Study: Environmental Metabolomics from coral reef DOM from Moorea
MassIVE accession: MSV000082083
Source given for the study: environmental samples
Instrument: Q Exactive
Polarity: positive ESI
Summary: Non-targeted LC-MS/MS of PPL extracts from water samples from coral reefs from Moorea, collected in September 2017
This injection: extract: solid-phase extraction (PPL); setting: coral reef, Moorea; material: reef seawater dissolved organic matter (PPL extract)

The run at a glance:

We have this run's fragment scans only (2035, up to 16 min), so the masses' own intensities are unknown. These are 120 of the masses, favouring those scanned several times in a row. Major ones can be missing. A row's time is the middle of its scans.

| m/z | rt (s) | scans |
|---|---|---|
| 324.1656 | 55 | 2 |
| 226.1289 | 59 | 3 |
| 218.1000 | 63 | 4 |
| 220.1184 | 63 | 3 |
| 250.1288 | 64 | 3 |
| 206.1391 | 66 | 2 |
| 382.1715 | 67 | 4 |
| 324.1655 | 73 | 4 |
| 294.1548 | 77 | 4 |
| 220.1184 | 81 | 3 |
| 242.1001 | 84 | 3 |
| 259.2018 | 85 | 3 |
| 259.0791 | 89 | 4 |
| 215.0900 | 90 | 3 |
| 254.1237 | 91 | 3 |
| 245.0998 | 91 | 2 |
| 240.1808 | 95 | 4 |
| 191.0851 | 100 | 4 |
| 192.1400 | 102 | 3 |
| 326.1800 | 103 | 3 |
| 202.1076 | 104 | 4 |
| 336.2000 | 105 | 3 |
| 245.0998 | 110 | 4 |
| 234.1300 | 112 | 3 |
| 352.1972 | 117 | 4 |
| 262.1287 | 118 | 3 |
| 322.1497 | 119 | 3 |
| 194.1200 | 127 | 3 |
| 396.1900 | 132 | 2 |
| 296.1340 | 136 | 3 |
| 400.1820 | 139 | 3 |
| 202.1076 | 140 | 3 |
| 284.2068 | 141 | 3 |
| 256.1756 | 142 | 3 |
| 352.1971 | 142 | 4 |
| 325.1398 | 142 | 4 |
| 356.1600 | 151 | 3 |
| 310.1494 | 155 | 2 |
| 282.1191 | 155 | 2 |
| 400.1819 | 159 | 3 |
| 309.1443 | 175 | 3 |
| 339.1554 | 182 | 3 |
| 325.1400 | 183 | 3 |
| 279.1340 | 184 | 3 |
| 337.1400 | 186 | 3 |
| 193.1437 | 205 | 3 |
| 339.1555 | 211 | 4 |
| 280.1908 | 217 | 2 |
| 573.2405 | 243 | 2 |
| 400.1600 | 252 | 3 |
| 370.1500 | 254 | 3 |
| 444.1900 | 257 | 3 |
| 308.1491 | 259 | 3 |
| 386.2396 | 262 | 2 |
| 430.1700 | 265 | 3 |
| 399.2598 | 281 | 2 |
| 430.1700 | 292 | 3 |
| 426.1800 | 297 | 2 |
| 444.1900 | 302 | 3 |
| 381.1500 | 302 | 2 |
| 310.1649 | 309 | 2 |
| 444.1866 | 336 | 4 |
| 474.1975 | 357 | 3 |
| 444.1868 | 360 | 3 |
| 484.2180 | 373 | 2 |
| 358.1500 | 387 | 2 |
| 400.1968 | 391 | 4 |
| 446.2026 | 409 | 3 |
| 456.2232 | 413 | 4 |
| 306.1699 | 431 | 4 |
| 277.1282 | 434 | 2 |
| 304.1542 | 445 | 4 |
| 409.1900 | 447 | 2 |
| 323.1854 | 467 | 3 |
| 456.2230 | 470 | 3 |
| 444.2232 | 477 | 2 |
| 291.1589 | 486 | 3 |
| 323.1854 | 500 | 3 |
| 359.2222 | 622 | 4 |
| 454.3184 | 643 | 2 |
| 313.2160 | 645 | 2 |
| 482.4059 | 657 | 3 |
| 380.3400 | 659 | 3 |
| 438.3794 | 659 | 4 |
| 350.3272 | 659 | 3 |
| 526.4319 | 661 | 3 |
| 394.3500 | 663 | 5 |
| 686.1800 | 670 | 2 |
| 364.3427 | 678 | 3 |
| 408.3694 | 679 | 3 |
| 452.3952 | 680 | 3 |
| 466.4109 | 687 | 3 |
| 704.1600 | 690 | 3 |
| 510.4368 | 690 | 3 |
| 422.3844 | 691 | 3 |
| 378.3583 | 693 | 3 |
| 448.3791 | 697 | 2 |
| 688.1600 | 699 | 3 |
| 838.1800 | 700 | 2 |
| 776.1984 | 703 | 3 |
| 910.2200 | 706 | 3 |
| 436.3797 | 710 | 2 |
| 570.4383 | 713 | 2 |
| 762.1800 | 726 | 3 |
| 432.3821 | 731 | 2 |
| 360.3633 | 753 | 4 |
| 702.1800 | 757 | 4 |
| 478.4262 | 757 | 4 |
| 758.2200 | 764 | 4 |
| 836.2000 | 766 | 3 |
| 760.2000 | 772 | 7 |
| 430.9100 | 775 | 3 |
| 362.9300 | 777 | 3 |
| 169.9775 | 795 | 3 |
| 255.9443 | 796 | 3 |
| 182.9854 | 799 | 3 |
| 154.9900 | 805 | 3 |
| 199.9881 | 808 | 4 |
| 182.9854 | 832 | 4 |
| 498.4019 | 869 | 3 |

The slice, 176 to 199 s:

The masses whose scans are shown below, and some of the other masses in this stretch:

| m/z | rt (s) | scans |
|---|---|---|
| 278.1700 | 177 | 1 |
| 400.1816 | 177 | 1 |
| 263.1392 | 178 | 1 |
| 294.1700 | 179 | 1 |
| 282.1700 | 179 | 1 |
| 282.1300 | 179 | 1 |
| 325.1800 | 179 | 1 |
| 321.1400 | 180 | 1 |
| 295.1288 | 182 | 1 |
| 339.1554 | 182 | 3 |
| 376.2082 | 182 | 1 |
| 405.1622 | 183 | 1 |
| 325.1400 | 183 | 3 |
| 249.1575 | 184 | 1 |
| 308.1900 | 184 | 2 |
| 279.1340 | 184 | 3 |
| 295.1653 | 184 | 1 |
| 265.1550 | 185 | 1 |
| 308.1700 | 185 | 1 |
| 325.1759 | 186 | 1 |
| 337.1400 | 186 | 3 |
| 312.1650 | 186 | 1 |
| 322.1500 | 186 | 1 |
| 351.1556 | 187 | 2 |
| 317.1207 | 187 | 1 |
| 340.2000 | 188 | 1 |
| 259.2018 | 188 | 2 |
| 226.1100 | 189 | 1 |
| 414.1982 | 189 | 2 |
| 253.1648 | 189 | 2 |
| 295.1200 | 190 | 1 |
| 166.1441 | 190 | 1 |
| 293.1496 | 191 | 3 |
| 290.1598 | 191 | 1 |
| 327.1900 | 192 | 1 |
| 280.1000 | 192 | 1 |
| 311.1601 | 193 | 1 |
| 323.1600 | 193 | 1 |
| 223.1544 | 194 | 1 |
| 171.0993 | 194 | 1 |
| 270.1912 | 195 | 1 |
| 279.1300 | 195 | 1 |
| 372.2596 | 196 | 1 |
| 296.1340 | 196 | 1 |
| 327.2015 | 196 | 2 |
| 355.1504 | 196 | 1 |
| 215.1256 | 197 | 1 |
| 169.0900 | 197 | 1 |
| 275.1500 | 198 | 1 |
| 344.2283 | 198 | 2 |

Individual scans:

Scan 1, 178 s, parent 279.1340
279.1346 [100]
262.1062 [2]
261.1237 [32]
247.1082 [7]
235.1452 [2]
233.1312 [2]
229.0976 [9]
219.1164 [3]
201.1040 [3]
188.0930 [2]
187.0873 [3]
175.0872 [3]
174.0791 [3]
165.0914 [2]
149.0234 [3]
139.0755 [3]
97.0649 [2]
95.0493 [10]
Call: Composition C14H19N2O4+; not identified further.
Peak formulas, by exact mass: 95.0493 C6H7O+ | 97.0649 C6H9O+ | 139.0755 C8H11O2+ | 149.0234 C8H5O3+ | 165.0914 C10H13O2+ | 174.0791 C10H10N2O+• | 175.0872 C10H11N2O+ | 187.0873 C11H11N2O+ loss of C3H8O3 | 229.0976 C13H13N2O2+ | 235.1452 C13H19N2O2+ loss of CO2 | 247.1082 C13H15N2O3+ loss of CH4O | 261.1237 C14H17N2O3+ loss of H2O | 279.1346 precursor

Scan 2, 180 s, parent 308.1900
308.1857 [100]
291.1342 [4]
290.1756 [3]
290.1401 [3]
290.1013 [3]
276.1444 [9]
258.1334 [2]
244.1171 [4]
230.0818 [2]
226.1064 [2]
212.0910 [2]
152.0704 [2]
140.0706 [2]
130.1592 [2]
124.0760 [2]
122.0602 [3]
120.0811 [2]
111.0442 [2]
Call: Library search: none. Formula: undetermined. Fragments with one fitting formula: 130.1592 C8H20N+, 120.0811 C8H10N+. Often a marker: 120.0811 (phenylalanine immonium); isomers are possible.

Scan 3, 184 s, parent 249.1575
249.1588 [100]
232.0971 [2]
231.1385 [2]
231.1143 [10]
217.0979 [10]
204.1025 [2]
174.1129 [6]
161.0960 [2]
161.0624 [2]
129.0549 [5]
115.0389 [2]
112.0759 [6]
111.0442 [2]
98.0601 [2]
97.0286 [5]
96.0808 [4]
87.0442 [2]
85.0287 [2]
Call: Ion formula probably C12H22N2NaO2+. This ion alone may not settle the call.
Peak formulas, by exact mass: 85.0287 C4H5O2+ | 87.0442 C4H7O2+ | 96.0808 C6H10N+ | 97.0286 C5H5O2+ | 98.0601 C5H8NO+ | 111.0442 C6H7O2+ | 112.0759 C6H10NO+ | 161.0960 C11H13O+ | 249.1588 precursor

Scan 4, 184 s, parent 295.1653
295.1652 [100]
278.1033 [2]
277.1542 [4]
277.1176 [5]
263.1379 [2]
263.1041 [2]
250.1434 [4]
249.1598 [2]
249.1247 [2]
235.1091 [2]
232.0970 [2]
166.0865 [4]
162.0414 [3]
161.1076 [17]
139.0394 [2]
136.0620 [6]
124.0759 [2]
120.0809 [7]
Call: Ion formula probably C15H23N2O4+.
Peak formulas, by exact mass: 120.0809 C8H10N+ | 124.0759 C7H10NO+ | 139.0394 C7H7O3+ | 161.1076 C10H13N2+ | 166.0865 C9H12NO2+ | 232.0970 C13H14NO3+ | 249.1598 C14H21N2O2+ loss of CH2O2 | 250.1434 C14H20NO3+ loss of CH3NO | 277.1542 C15H21N2O3+ loss of H2O | 295.1652 precursor

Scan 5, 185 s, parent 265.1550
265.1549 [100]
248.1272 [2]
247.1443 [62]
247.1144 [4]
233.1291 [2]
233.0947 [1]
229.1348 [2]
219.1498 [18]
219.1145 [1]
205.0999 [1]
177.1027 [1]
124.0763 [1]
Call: Composition C14H21N2O3+; not identified further.
Peak formulas, by exact mass: 219.1498 C13H19N2O+ loss of CH2O2 | 247.1443 C14H19N2O2+ loss of H2O | 265.1549 precursor

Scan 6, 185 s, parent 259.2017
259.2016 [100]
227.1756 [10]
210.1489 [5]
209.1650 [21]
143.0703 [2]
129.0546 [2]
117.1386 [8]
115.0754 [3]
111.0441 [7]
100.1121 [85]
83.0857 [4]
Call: Likely formula C13H26N2O3 ([M+H]+, ion C13H27N2O3+). Class: Fatty Acyls.
Structure candidates for C13H26N2O3 [M+H]+, most likely first: methyl 6-(6-aminohexylamino)-6-oxohexanoate, COC(=O)CCCCC(=O)NCCCCCCN (45%) | 7-(6-aminohexylamino)-7-oxoheptanoic acid, NCCCCCCNC(=O)CCCCCC(=O)O (18%) | not listed (37%)
Peak formulas, by exact mass: 83.0857 C6H11+ | 100.1121 C6H14N+ | 111.0441 C6H7O2+ | 117.1386 C6H17N2+ | 209.1650 C12H21N2O+ | 210.1489 C12H20NO2+ | 227.1756 C12H23N2O2+ loss of CH4O | 259.2016 precursor

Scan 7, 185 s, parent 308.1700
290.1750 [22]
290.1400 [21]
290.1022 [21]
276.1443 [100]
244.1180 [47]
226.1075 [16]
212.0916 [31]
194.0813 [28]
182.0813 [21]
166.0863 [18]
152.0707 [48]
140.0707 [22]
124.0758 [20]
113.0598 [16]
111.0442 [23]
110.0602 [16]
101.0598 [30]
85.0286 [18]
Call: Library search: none. Ranked ion formulas (unconfirmed): C13H26NO7+, score 0.20. Mass differences fit CH4O to 276.1443. Fragments with one fitting formula: 113.0598 C6H9O2+, 110.0602 C6H8NO+, 101.0598 C5H9O2+, 85.0286 C4H5O2+.

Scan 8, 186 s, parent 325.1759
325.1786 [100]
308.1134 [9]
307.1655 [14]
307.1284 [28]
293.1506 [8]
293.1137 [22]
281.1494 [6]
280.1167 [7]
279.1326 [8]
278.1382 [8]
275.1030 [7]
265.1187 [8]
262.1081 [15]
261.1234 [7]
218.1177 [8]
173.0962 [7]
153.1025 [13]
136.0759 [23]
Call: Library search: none. Formula: undetermined. Mass differences fit H2O to 307.1655, CH4O to 293.1506, C2H7N to 280.1167. Fragments with one fitting formula: 153.1025 C8H13N2O+, 136.0759 C8H10NO+. Often a marker: 136.0759 (tyrosine immonium); isomers are possible.

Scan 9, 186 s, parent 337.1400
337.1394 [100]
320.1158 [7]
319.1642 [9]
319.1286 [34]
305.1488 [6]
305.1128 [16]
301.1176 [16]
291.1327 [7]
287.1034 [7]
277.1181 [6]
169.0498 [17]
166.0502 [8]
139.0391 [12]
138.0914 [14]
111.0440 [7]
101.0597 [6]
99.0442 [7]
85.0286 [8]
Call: Composition C16H21N2O6+; not identified further.
Peak formulas, by exact mass: 85.0286 C4H5O2+ | 99.0442 C5H7O2+ | 101.0597 C5H9O2+ | 111.0440 C6H7O2+ | 138.0914 C8H12NO+ | 139.0391 C7H7O3+ | 166.0502 C8H8NO3+ | 169.0498 C8H9O4+ | 277.1181 C14H17N2O4+ loss of C2H4O2 | 287.1034 C15H15N2O4+ | 301.1176 C16H17N2O4+ loss of 2 H2O | 305.1128 C15H17N2O5+ loss of CH4O | 319.1286 C16H19N2O5+ loss of H2O | 337.1394 precursor

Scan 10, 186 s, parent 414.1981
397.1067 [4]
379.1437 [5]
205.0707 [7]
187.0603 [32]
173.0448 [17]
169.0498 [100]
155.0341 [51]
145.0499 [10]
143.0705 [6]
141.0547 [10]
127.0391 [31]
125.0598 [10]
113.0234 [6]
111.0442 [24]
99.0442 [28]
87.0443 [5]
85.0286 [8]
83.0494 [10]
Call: Likely formula C16H28O11 ([M+NH4]+, ion C16H32NO11+). Class: Organooxygen compounds.
Peak formulas, by exact mass: 83.0494 C5H7O+ | 85.0286 C4H5O2+ | 87.0443 C4H7O2+ | 99.0442 C5H7O2+ | 111.0442 C6H7O2+ | 113.0234 C5H5O3+ | 125.0598 C7H9O2+ | 127.0391 C6H7O3+ | 141.0547 C7H9O3+ | 143.0705 C7H11O3+ | 145.0499 C6H9O4+ | 155.0341 C7H7O4+ | 169.0498 C8H9O4+ | 173.0448 C7H9O5+ | 187.0603 C8H11O5+ | 205.0707 C8H13O6+

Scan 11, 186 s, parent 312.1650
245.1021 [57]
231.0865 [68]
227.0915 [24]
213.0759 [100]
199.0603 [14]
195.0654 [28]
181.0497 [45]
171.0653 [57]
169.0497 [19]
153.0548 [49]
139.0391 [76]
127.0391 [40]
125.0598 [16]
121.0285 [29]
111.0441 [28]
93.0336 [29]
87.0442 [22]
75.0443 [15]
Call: Likely formula C12H22O8 ([M+NH4]+, ion C12H26NO8+).
Peak formulas, by exact mass: 75.0443 C3H7O2+ | 87.0442 C4H7O2+ | 93.0336 C6H5O+ | 111.0441 C6H7O2+ | 121.0285 C7H5O2+ | 125.0598 C7H9O2+ | 127.0391 C6H7O3+ | 139.0391 C7H7O3+ | 153.0548 C8H9O3+ | 169.0497 C8H9O4+ | 171.0653 C8H11O4+ | 181.0497 C9H9O4+ | 195.0654 C10H11O4+ | 199.0603 C9H11O5+ | 213.0759 C10H13O5+ | 227.0915 C11H15O5+ | 231.0865 C10H15O6+ | 245.1021 C11H17O6+

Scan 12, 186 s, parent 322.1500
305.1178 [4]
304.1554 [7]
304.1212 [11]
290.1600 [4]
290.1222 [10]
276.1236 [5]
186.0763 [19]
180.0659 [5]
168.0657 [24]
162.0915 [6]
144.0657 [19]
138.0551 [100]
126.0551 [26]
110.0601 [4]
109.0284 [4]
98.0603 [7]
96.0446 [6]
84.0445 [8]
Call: Likely formula C13H23NO8 ([M+H]+, ion C13H24NO8+). Class: Organooxygen compounds.
Peak formulas, by exact mass: 84.0445 C4H6NO+ | 96.0446 C5H6NO+ | 98.0603 C5H8NO+ | 126.0551 C6H8NO2+ | 138.0551 C7H8NO2+ | 144.0657 C6H10NO3+ | 162.0915 C10H12NO+ | 168.0657 C8H10NO3+ | 186.0763 C8H12NO4+

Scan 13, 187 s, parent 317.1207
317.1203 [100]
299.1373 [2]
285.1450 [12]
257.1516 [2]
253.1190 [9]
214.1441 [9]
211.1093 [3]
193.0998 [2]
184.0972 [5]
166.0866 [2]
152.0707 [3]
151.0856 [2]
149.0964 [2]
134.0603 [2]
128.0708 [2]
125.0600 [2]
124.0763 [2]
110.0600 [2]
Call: Appears at about the same time as scan 11, and together they fit one molecule, C12H22O8, as [M+NH4]+ there and [M+Na]+ here. The ion is then C12H22NaO8+.

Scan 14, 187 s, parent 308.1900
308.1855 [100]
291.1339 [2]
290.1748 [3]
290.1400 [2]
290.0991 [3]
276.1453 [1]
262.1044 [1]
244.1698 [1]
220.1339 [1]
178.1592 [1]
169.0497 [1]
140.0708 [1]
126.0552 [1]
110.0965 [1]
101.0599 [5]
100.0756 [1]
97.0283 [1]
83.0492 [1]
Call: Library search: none. Formula: undetermined. Fragments with one fitting formula: 110.0965 C7H12N+, 101.0599 C5H9O2+, 100.0756 C5H10NO+, 97.0283 C5H5O2+, 83.0492 C5H7O+.

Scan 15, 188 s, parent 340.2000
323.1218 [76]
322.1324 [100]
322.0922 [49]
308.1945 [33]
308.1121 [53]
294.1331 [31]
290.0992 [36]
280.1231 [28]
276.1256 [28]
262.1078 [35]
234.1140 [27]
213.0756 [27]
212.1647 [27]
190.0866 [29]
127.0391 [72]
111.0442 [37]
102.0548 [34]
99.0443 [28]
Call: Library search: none. Formula: undetermined. Fragments with one fitting formula: 127.0391 C6H7O3+, 111.0442 C6H7O2+, 102.0548 C4H8NO2+, 99.0443 C5H7O2+.

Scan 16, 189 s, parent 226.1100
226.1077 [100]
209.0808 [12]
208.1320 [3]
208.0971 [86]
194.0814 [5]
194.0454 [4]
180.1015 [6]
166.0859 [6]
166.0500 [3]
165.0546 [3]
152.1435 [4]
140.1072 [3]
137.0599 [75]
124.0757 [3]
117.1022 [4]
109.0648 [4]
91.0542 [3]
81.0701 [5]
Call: Likely formula C11H15NO4 ([M+H]+, ion C11H16NO4+).
Peak formulas, by exact mass: 81.0701 C6H9+ | 109.0648 C7H9O+ | 137.0599 C8H9O2+ loss of C3H7NO2 | 166.0859 C9H12NO2+ loss of C2H4O2 | 180.1015 C10H14NO2+ loss of CH2O2 | 194.0814 C10H12NO3+ loss of CH4O | 208.0971 C11H14NO3+ loss of H2O | 209.0808 C11H13O4+ loss of NH3 | 226.1077 precursor

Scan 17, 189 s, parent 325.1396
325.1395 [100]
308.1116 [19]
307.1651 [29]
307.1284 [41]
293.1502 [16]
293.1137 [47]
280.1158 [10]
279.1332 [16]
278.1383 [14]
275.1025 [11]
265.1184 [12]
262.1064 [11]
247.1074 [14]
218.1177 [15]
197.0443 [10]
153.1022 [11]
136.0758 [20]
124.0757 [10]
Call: Ion formula probably C15H21N2O6+.
Peak formulas, by exact mass: 124.0757 C7H10NO+ | 136.0758 C8H10NO+ | 153.1022 C8H13N2O+ | 197.0443 C9H9O5+ | 218.1177 C13H16NO2+ | 247.1074 C13H15N2O3+ loss of C2H6O3 | 265.1184 C13H17N2O4+ loss of C2H4O2 | 275.1025 C14H15N2O4+ | 279.1332 C14H19N2O4+ loss of CH2O2 | 293.1137 C14H17N2O5+ loss of CH4O | 307.1284 C15H19N2O5+ loss of H2O | 325.1395 precursor

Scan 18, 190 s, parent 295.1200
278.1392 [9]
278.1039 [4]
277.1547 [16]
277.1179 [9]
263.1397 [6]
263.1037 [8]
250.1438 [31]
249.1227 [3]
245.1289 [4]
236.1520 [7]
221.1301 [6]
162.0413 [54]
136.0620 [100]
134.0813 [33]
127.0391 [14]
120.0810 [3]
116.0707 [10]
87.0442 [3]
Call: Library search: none. Formula: undetermined. Fragments with one fitting formula: 136.0620 C5H6N5+, 116.0707 C5H10NO2+. Often a marker: 136.0620 (protonated adenine); isomers are possible.

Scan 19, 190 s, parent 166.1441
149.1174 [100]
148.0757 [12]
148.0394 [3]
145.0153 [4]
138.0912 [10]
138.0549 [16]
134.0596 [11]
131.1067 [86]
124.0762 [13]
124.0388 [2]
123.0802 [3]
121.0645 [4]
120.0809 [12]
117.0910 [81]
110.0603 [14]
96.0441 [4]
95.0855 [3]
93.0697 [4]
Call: Likely formula C7H16O3 ([M+NH4]+, ion C7H20NO3+). This scan alone may not settle the call.
Structure candidates for C7H16O3 [M+NH4]+, most likely first: 3-(3-methoxypropoxy)propan-1-ol, COCCCOCCCO (7%) | 1-(2-methoxypropoxy)propan-2-ol, COC(C)COCC(C)O (3%) | not listed (90%)
Peak formulas, by exact mass: 117.0910 C6H13O2+ | 131.1067 C7H15O2+ loss of H2O + NH3 | 149.1174 C7H17O3+ loss of NH3

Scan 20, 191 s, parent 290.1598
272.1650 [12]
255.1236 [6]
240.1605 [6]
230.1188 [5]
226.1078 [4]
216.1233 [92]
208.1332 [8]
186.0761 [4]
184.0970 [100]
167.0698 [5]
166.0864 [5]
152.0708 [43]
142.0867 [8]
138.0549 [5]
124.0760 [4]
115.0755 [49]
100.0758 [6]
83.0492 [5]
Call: Ion formula probably C13H24NO6+.
Peak formulas, by exact mass: 83.0492 C5H7O+ | 100.0758 C5H10NO+ | 115.0755 C6H11O2+ | 138.0549 C7H8NO2+ | 142.0867 C7H12NO2+ | 152.0708 C8H10NO2+ | 184.0970 C9H14NO3+ | 208.1332 C12H18NO2+ | 216.1233 C10H18NO4+ loss of C3H6O2 | 255.1236 C13H19O5+ loss of H2O + NH3

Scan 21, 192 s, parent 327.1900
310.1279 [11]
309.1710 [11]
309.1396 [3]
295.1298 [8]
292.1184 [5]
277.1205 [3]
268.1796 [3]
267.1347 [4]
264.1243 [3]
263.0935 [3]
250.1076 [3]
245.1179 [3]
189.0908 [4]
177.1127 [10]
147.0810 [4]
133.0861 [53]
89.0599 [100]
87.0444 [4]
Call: Ion formula probably C14H28N2NaO5+. This ion alone may not settle the call.
Peak formulas, by exact mass: 89.0599 C4H9O2+ | 133.0861 C6H13O3+ | 177.1127 C8H17O4+ | 189.0908 C12H13O2+

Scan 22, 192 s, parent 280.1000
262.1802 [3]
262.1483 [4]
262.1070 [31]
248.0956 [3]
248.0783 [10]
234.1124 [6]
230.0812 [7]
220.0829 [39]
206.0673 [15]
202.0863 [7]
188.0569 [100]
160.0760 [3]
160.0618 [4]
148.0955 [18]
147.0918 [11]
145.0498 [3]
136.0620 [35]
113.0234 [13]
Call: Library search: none. Formula: undetermined. Fragments with one fitting formula: 136.0620 C5H6N5+, 113.0234 C5H5O3+. Often a marker: 136.0620 (protonated adenine); isomers are possible.

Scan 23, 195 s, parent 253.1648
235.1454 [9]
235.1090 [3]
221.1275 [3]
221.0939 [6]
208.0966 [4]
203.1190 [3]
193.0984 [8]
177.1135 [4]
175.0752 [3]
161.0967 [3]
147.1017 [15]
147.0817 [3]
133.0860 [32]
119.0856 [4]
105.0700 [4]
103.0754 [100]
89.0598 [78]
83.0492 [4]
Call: [M+H]+ of C11H24O6; a weak lead is 2,5,8,11,14-Pentaoxahexadecan-16-ol, COCCOCCOCCOCCOCCO or something close to it. Class: Organooxygen compounds.
Structure candidates for C11H24O6 [M+H]+, most likely first: 2,5,8,11,14-Pentaoxahexadecan-16-ol, COCCOCCOCCOCCOCCO (21%) | not listed (79%)
Peak formulas, by exact mass: 89.0598 C4H9O2+ | 103.0754 C5H11O2+ | 133.0860 C6H13O3+ | 147.1017 C7H15O3+

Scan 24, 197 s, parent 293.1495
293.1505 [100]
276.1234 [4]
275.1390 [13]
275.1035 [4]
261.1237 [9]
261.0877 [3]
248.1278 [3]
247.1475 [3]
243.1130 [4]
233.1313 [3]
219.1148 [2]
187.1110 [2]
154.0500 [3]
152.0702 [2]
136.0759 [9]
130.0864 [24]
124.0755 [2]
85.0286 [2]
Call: Composition C15H21N2O4+; not identified further.
Peak formulas, by exact mass: 85.0286 C4H5O2+ | 124.0755 C7H10NO+ | 130.0864 C6H12NO2+ | 136.0759 C8H10NO+ | 152.0702 C8H10NO2+ | 154.0500 C7H8NO3+ | 187.1110 C13H15O+ | 243.1130 C14H15N2O2+ | 248.1278 C14H18NO3+ loss of CH3NO | 261.1237 C14H17N2O3+ loss of CH4O | 275.1390 C15H19N2O3+ loss of H2O | 276.1234 C15H18NO4+ loss of NH3 | 293.1505 precursor

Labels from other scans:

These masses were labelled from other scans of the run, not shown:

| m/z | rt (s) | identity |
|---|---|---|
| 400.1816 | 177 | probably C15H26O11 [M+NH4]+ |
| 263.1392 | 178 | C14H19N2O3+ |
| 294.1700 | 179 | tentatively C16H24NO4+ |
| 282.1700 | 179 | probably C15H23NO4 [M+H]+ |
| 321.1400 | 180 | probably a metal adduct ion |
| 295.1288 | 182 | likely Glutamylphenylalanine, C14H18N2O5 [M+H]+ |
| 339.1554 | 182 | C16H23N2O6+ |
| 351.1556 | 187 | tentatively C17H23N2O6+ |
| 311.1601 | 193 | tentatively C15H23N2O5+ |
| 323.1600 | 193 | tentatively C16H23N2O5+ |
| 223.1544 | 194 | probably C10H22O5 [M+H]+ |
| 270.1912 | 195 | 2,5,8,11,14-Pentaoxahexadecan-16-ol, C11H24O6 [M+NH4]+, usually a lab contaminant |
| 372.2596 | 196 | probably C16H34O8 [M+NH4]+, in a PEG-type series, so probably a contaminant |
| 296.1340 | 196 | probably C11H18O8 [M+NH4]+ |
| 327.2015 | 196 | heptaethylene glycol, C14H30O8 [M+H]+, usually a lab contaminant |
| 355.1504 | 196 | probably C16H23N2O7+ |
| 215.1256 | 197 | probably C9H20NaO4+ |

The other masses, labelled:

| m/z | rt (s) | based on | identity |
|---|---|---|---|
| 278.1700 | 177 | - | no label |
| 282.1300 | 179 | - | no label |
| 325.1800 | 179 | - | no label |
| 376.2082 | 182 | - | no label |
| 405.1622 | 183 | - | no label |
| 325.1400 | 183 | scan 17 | tentatively C15H21N2O6+ |
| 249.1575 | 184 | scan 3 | tentatively C12H22N2NaO2+ |
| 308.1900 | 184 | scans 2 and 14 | no label |
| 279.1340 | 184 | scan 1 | C14H19N2O4+ |
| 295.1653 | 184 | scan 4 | tentatively C15H23N2O4+ |
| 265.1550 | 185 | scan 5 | C14H21N2O3+ |
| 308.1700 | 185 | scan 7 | no label |
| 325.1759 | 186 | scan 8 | no label |
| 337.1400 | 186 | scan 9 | C16H21N2O6+ |
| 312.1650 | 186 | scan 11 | probably C12H22O8 [M+NH4]+ |
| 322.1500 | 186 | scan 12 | probably C13H23NO8 [M+H]+ |
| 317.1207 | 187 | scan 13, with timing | probably [M+Na]+ of the molecule that gives 312.1650 (C12H22O8) |
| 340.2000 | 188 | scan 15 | no label |
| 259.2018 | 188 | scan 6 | probably C13H26N2O3 [M+H]+ |
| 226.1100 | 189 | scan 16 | probably C11H15NO4 [M+H]+ |
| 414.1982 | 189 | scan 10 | probably C16H28O11 [M+NH4]+ |
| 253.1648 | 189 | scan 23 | tentatively 2,5,8,11,14-Pentaoxahexadecan-16-ol or an isomer, C11H24O6 [M+H]+, usually a lab contaminant |
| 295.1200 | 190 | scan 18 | no label |
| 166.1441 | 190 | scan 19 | probably C7H16O3 [M+NH4]+ |
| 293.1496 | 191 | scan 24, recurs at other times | C15H21N2O4+ (perhaps background, or a peak's tail) |
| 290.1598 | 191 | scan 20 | tentatively C13H24NO6+ |
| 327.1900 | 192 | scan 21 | tentatively C14H28N2NaO5+ |
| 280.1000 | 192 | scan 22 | no label |
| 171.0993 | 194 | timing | probably [M+Na]+ of the molecule that gives 166.1441 (C7H16O3) |
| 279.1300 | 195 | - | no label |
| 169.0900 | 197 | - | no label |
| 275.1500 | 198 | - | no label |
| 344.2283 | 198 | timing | probably [M+NH4]+ of the molecule that gives 327.2015 (heptaethylene glycol), usually a lab contaminant |

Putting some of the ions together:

- At 186 s, 2 masses probably come from one molecule, C12H22O8: 312.1650 [M+NH4]+ and 317.1207 [M+Na]+.
- At 190 s, 2 masses probably come from one molecule, C7H16O3: 166.1441 [M+NH4]+ and 171.0993 [M+Na]+.
- At 196 s, 2 masses probably come from one molecule, heptaethylene glycol (C14H30O8), usually a lab contaminant: 327.2015 [M+H]+ and 344.2283 [M+NH4]+.